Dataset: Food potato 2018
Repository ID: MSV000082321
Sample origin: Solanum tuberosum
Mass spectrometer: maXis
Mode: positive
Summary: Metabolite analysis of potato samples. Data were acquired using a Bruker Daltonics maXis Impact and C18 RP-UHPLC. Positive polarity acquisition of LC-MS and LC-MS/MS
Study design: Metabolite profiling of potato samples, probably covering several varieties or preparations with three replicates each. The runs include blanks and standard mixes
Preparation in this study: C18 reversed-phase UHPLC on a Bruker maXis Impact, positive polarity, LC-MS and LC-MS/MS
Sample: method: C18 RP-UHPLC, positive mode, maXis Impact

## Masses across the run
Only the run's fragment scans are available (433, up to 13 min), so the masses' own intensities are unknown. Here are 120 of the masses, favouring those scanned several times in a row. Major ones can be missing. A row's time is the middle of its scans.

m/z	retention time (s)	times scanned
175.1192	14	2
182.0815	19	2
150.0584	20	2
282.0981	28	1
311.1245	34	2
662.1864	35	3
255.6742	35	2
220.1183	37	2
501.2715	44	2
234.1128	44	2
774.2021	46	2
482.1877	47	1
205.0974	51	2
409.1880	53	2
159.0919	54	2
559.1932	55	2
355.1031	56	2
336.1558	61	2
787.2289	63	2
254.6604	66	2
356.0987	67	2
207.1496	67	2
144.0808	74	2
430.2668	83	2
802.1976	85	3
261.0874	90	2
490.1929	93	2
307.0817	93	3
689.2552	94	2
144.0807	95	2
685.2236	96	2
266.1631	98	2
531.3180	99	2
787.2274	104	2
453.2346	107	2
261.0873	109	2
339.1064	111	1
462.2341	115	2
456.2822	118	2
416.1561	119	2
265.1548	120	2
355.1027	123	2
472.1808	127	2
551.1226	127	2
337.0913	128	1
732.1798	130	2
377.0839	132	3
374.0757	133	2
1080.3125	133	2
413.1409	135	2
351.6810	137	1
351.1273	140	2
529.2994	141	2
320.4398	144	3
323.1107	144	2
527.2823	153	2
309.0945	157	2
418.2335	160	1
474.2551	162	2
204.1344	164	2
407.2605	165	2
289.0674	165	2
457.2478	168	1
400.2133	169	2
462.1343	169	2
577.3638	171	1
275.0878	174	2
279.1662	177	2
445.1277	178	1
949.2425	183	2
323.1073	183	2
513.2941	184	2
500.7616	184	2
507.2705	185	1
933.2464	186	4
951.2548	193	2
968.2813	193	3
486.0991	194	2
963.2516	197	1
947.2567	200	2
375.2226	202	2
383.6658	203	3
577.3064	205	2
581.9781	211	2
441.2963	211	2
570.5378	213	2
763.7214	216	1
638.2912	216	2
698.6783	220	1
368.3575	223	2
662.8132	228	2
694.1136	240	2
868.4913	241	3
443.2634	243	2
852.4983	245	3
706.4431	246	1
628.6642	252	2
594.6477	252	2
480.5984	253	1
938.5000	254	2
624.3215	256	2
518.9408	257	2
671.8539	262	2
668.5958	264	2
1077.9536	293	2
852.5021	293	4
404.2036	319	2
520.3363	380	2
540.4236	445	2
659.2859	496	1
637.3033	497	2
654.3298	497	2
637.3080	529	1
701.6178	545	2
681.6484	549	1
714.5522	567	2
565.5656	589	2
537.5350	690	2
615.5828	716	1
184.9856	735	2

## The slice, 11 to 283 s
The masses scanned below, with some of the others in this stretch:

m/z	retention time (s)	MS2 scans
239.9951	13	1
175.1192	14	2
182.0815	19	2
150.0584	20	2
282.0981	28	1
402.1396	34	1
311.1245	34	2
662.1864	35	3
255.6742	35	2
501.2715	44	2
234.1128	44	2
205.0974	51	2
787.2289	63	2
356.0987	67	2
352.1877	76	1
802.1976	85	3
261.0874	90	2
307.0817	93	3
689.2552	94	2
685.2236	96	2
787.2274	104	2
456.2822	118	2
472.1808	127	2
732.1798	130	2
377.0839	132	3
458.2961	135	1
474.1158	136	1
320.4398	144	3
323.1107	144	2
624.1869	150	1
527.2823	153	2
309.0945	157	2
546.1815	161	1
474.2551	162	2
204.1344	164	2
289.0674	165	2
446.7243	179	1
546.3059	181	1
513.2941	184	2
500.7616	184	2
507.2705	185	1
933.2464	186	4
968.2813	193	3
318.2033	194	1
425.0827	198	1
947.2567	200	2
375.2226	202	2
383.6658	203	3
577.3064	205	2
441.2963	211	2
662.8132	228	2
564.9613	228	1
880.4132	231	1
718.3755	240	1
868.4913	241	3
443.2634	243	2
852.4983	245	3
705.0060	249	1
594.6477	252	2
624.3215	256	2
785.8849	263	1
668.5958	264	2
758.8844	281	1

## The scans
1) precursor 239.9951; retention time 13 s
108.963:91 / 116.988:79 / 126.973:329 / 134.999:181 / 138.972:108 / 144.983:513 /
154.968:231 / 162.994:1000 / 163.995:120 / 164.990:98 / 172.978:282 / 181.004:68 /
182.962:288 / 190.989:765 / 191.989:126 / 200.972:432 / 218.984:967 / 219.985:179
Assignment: Likely inorganic or metal-containing ion.

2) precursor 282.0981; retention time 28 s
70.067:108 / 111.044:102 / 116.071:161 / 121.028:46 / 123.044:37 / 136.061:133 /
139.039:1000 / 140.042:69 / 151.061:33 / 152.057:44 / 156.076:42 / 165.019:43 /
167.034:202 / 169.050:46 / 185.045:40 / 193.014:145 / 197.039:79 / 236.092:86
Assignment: Formula candidates: C13H16NO6+, score 0.84. If right, neutral C13H15NO6, [M+H]+. Under C13H16NO6+: peaks explained: 236.092 C12H14NO4+, 193.014 C9H5O5+, 185.045 C8H9O5+, 169.050 C8H9O4+, 167.034 C8H7O4+, 165.019 C8H5O4+, 139.039 C7H7O3+, 136.061 C4H10NO4+, 121.028 C7H5O2+, 116.071 C5H10NO2+, 111.044 C6H7O2+. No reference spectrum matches.

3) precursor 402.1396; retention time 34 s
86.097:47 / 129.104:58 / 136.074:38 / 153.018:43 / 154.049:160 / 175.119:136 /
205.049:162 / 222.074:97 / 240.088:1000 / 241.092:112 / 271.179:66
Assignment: Tentative composition C17H24NO10+.
Peak assignments:
86.097: C5H12N+
153.018: C7H5O4+
154.049: C7H8NO3+
205.049: C11H9O4+
240.088: C11H14NO5+

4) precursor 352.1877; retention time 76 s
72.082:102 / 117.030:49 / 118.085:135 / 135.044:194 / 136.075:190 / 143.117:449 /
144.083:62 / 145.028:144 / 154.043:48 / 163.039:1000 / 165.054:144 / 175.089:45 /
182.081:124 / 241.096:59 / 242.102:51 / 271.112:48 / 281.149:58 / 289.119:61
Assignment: Tentative composition C17H26N3O5+. This scan alone may not settle the call.
Peak assignments:
72.082: C4H10N+
117.030: C3H5N2O3+
135.044: C8H7O2+
136.075: C8H10NO+
143.117: C7H15N2O+
145.028: C9H5O2+
163.039: C9H7O3+
165.054: C9H9O3+
182.081: C9H12NO3+
241.096: C14H13N2O2+
242.102: C11H16NO5+
281.149: C14H21N2O4+
289.119: C15H17N2O4+
Structure candidates for C17H25N3O5 [M+H]+, most likely first:
0.32 Ala-Val-Tyr, CC(N)C(=O)NC(C(=O)NC(Cc1ccc(O)cc1)C(=O)O)C(C)C
0.06 Val-Ala-Tyr, CC(NC(=O)C(N)C(C)C)C(=O)NC(Cc1ccc(O)cc1)C(=O)O
0.05 Gly-Leu-Tyr, CC(C)CC(NC(=O)CN)C(=O)NC(Cc1ccc(O)cc1)C(=O)O
0.57 none of these

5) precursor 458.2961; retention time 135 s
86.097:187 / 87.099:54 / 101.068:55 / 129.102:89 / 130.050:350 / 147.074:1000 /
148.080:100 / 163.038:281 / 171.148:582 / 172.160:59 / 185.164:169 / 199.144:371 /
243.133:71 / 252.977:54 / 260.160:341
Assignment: Tentatively CCC(C)C(NC(=O)C(NC(=O)C(N)C(C)C)C(C)C)C(=O)NC(CCC(N)=O)C(=O)O or a related isomer (C21H39N5O6, [M+H]+).
Peak assignments:
86.097: C5H12N+
130.050: C5H8NO3+
163.038: C9H7O3+
185.164: C10H21N2O+
199.144: C10H19N2O2+
243.133: C11H19N2O4+
260.160: C11H22N3O4+

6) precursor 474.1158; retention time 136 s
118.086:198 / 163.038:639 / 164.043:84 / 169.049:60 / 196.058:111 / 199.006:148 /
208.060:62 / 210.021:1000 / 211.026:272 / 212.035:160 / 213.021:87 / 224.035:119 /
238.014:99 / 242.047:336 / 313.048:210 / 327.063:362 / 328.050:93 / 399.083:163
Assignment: Tentative composition C18H24N3O10S+.
Peak assignments:
118.086: C5H12NO2+
163.038: C9H7O3+
169.049: C8H9O4+
199.006: C8H7O4S+
208.060: C10H10NO4+
210.021: C9H8NO3S+
213.021: C9H9O4S+
242.047: C10H12NO4S+
313.048: C12H13N2O6S+
328.050: C13H14NO7S+

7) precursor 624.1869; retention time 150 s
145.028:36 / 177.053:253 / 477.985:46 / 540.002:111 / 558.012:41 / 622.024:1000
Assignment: Tentative composition C27H34N3O12S+. Some main peaks are unassigned, so the spectrum may be mixed.

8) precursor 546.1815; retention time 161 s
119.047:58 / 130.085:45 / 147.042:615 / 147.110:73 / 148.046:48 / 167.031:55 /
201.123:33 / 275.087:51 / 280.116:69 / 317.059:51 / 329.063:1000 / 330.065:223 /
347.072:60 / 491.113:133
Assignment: No confident formula. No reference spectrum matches.

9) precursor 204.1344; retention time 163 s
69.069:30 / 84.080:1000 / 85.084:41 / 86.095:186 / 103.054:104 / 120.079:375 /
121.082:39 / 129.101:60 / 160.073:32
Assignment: Tentative composition C8H18N3O3+. The call may need more than this one scan.
Peak assignments:
84.080: C5H10N+
Structure candidates for C8H17N3O3 [M+H]+, most likely first:
0.20 GK dipeptide, NCCCCC(NC(=O)CN)C(=O)O
0.80 none of these

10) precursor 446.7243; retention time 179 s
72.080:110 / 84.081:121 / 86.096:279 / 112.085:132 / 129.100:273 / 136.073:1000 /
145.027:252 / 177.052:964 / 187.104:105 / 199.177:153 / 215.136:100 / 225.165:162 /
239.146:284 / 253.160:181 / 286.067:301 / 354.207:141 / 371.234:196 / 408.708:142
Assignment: Small ions: 86.096 C5H12N+, 84.081 C5H10N+, 72.080 C4H10N+. No confident formula. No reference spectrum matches.

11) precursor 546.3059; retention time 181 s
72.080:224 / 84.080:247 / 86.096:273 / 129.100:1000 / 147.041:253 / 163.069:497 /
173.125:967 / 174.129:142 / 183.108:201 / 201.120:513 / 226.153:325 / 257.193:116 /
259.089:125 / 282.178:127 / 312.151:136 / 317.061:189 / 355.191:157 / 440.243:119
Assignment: Tentative composition C30H44NO8+. The call may need more than this one scan. Some main peaks are unassigned, so the spectrum may be mixed.

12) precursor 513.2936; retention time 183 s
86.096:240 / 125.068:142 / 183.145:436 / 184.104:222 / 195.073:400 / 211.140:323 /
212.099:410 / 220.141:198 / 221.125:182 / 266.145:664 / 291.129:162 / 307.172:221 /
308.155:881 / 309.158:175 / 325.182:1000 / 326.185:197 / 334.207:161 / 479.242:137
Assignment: Small ions: 86.096 C5H12N+. No confident formula. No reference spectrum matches.

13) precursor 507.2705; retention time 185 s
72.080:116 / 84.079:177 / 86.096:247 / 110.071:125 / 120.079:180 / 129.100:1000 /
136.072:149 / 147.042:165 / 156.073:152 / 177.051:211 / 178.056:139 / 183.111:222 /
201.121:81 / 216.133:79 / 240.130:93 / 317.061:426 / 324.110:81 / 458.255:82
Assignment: Small ions: 110.071 C5H8N3+, 86.096 C5H12N+, 72.080 C4H10N+. No confident formula. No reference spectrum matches.

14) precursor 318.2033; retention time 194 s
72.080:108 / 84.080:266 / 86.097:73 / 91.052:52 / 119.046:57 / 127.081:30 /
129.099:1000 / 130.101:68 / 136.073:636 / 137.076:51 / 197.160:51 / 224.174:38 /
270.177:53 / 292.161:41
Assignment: Small ions: 86.097 C5H12N+, 72.080 C4H10N+. No confident formula. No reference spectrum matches.

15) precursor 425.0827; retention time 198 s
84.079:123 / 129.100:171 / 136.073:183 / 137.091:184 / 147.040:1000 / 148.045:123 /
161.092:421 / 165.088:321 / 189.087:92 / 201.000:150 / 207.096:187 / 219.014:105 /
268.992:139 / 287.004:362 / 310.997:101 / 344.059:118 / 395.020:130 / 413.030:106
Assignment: Small ions: 161.092 C6H13N2O3+. No confident formula. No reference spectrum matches.

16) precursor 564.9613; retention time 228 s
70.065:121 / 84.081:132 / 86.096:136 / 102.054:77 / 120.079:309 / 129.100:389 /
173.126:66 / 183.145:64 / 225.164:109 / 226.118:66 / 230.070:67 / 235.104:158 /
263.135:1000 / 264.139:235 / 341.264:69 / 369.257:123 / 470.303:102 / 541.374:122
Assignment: Small ions: 86.096 C5H12N+, 84.081 C5H10N+, 70.065 C4H8N+. No confident formula. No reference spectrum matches.

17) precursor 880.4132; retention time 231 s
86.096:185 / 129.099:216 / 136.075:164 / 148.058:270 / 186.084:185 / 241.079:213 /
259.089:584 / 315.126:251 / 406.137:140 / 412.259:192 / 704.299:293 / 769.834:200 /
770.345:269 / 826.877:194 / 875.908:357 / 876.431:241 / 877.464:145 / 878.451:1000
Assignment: Small ions: 86.096 C5H12N+. No confident formula. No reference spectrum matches.

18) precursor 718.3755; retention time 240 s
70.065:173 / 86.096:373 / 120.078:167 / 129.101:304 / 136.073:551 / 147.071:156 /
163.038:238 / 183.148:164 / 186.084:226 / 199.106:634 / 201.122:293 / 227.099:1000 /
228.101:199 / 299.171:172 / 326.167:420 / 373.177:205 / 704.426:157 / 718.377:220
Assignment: Small ions: 86.096 C5H12N+, 70.065 C4H8N+. No confident formula. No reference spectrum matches.

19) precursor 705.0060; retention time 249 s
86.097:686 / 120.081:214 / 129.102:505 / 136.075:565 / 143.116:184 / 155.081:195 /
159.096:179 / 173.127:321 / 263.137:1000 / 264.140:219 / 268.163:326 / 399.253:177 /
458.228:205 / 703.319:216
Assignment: Small ions: 86.097 C5H12N+. No confident formula. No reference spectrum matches.

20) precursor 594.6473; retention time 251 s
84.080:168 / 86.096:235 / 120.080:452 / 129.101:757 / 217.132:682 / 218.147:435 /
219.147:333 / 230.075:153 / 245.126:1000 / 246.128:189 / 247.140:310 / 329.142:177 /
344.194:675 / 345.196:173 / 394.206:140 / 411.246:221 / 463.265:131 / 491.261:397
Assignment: Small ions: 86.096 C5H12N+, 84.080 C5H10N+. No confident formula. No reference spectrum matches.

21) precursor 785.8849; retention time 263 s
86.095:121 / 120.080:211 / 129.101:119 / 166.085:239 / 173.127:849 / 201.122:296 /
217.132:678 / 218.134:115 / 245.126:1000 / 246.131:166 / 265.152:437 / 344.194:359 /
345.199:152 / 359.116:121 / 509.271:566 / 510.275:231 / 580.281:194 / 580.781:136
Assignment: No confident formula. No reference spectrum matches.

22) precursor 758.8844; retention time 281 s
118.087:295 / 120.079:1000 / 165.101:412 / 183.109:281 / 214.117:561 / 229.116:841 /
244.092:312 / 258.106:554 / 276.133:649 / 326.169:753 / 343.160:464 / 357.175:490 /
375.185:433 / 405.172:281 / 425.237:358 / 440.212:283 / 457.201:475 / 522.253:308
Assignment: Small ions: 118.087 C5H12NO2+. No confident formula. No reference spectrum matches.

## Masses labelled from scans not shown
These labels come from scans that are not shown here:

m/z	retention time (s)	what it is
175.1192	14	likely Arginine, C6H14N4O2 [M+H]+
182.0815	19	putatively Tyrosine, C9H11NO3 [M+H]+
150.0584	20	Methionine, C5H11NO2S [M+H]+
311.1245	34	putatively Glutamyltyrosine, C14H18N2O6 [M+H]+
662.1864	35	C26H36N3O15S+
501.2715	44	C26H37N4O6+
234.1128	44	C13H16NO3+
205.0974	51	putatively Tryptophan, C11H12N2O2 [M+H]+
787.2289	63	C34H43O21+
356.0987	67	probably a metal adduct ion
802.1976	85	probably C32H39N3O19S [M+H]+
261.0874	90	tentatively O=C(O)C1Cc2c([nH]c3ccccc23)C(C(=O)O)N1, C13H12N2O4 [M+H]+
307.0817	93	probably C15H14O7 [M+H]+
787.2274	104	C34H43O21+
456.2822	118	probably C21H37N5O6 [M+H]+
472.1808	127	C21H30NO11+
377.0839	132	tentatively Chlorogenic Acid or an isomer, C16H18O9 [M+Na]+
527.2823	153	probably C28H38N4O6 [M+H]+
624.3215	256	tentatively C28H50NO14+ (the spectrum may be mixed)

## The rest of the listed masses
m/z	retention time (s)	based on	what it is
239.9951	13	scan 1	probably an inorganic or metal-containing ion
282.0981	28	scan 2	unlabelled
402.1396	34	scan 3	tentatively C17H24NO10+
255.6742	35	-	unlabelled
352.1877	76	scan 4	tentatively C17H26N3O5+
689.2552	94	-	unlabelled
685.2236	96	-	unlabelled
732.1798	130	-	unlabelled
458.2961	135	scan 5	tentatively CCC(C)C(NC(=O)C(NC(=O)C(N)C(C)C)C(C)C)C(=O)NC(CCC(N)=O)C(=O)O or an isomer, C21H39N5O6 [M+H]+
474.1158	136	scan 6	tentatively C18H24N3O10S+
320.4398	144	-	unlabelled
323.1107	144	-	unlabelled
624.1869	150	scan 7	tentatively C27H34N3O12S+ (the spectrum may be mixed)
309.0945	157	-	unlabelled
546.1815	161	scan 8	unlabelled
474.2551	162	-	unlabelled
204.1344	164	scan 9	tentatively C8H18N3O3+
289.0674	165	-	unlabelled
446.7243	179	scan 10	unlabelled
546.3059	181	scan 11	tentatively C30H44NO8+ (the spectrum may be mixed)
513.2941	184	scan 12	unlabelled
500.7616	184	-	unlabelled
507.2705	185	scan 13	unlabelled
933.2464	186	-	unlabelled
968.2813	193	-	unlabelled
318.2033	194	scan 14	unlabelled
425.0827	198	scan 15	unlabelled
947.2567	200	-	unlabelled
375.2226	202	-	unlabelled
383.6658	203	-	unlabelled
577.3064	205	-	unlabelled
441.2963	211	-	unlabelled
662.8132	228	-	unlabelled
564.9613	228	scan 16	unlabelled
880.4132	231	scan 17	unlabelled
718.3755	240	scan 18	unlabelled
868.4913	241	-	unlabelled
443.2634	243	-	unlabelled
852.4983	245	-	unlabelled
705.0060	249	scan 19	unlabelled
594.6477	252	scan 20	unlabelled
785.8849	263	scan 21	unlabelled
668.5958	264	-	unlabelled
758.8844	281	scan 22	unlabelled